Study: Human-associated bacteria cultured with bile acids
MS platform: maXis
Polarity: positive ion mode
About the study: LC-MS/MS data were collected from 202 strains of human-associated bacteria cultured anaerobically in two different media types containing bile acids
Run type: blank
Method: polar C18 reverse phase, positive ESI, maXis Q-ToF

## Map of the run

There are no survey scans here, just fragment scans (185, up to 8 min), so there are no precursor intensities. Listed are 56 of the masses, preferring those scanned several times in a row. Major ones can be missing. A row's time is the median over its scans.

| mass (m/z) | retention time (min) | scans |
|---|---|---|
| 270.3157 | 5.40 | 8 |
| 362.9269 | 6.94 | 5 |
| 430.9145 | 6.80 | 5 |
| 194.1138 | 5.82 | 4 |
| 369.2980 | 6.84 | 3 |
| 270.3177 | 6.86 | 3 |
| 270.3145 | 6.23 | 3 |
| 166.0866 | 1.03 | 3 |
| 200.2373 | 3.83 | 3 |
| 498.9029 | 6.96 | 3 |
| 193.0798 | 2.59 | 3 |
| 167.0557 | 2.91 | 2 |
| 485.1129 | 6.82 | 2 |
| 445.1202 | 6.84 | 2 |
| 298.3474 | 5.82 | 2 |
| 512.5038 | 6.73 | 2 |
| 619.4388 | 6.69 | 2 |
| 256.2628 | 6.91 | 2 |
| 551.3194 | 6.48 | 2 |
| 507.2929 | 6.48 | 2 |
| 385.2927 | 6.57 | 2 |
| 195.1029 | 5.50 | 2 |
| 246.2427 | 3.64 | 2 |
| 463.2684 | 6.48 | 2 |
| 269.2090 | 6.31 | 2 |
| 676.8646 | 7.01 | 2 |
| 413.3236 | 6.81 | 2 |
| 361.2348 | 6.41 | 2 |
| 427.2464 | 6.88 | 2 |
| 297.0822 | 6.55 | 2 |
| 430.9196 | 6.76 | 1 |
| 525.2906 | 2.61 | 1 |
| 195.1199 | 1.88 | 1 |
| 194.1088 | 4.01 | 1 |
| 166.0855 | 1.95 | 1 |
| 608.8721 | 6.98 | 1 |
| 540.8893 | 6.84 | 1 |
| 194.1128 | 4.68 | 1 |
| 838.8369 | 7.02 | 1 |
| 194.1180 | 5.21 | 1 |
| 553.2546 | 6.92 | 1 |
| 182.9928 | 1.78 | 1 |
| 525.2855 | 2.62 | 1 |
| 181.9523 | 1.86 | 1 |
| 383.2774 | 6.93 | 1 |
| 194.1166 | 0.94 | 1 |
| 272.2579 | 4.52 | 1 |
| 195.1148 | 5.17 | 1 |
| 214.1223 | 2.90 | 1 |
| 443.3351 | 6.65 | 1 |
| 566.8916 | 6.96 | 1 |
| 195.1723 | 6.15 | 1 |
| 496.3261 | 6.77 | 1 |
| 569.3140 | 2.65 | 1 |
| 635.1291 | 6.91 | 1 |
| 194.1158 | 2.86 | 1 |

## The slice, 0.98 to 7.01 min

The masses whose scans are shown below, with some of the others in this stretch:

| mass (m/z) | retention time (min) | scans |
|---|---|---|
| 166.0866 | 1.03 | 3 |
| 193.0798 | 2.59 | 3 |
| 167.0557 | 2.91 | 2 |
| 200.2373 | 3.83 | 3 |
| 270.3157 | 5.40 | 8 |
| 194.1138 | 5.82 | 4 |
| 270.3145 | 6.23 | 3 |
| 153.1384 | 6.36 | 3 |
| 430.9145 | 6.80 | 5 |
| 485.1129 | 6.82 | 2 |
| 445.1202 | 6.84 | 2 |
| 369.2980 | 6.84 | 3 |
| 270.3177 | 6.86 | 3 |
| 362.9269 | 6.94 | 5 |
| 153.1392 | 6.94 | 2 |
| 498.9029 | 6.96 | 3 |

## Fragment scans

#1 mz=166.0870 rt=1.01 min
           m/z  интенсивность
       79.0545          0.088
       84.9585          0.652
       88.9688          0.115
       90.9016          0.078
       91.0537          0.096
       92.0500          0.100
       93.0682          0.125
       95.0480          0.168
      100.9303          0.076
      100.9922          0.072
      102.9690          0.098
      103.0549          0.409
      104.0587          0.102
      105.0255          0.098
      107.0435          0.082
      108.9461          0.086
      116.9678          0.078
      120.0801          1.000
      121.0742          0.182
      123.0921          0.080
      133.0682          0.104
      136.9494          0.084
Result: C9H12NO2+; most likely C9H11NO2 as [M+H]+. No structure assigned.
Peak formulas, by exact mass:
79.0545: C6H7+
91.0537: C7H7+
92.0500: C6H6N+
103.0549: C8H7+
120.0801: C8H10N+

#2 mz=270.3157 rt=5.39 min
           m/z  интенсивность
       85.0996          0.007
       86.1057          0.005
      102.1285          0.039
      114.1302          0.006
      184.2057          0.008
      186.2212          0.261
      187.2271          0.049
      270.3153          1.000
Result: Ion formula C18H40N+; adduct and structure open. Class: Organonitrogen compounds.
Peak formulas, by exact mass:
102.1285: C6H16N+
186.2212: C12H28N+
270.3153: C18H40N+ (precursor)

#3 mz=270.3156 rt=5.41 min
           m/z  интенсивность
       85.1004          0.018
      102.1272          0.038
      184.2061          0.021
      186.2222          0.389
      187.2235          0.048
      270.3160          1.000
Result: Ion formula C18H40N+; adduct and structure open. Class: Organonitrogen compounds.
Peak formulas, by exact mass:
85.1004: C6H13+
102.1272: C6H16N+
184.2061: C12H26N+
186.2222: C12H28N+
270.3160: C18H40N+ (precursor)

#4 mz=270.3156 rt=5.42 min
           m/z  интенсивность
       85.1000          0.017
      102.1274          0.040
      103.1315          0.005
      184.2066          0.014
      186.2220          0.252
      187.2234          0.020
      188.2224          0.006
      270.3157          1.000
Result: Ion formula C18H40N+; adduct and structure open. Class: Organonitrogen compounds.
Peak formulas, by exact mass:
102.1274: C6H16N+
184.2066: C12H26N+
186.2220: C12H28N+
270.3157: C18H40N+ (precursor)

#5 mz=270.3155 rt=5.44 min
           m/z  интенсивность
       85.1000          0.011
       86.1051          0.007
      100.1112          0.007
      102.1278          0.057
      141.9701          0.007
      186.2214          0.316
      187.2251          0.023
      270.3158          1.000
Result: Ion formula C18H40N+; adduct and structure open. Class: Organonitrogen compounds.
Peak formulas, by exact mass:
102.1278: C6H16N+
186.2214: C12H28N+
270.3158: C18H40N+ (precursor)

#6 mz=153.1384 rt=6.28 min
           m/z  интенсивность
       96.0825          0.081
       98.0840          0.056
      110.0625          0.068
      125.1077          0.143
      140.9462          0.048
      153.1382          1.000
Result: Ion formula C9H17N2+; adduct and structure open. Class: Azepanes.
Peak formulas, by exact mass:
125.1077: C7H13N2+
153.1382: C9H17N2+ (precursor)

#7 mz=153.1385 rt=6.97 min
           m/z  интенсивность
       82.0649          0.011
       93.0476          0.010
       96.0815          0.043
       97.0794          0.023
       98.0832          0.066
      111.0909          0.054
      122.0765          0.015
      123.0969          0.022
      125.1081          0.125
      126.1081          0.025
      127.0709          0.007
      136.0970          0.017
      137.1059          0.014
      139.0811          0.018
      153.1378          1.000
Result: Ion formula C9H17N2+; adduct and structure open. Class: Azepanes.
Peak formulas, by exact mass:
82.0649: C5H8N+
96.0815: C6H10N+
111.0909: C6H11N2+
125.1081: C7H13N2+
153.1378: C9H17N2+ (precursor)

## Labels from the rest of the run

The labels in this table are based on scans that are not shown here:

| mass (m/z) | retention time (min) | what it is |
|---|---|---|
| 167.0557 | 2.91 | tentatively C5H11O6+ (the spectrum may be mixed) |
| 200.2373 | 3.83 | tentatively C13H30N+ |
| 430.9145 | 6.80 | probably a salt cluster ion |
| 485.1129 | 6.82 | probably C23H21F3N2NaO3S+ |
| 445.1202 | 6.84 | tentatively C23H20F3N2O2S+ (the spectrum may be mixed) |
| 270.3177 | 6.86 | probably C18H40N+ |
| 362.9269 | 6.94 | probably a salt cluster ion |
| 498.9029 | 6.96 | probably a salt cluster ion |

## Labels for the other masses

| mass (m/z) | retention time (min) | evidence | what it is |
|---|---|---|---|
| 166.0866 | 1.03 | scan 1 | probably C9H11NO2 [M+H]+ |
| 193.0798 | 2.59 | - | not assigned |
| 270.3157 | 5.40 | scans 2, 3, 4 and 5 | C18H40N+ |
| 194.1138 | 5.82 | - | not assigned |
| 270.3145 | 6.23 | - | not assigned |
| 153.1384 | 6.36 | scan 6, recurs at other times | C9H17N2+ (perhaps background, or a peak's tail) |
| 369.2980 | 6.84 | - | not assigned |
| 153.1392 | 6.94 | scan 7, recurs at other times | C9H17N2+ (perhaps background, or a peak's tail) |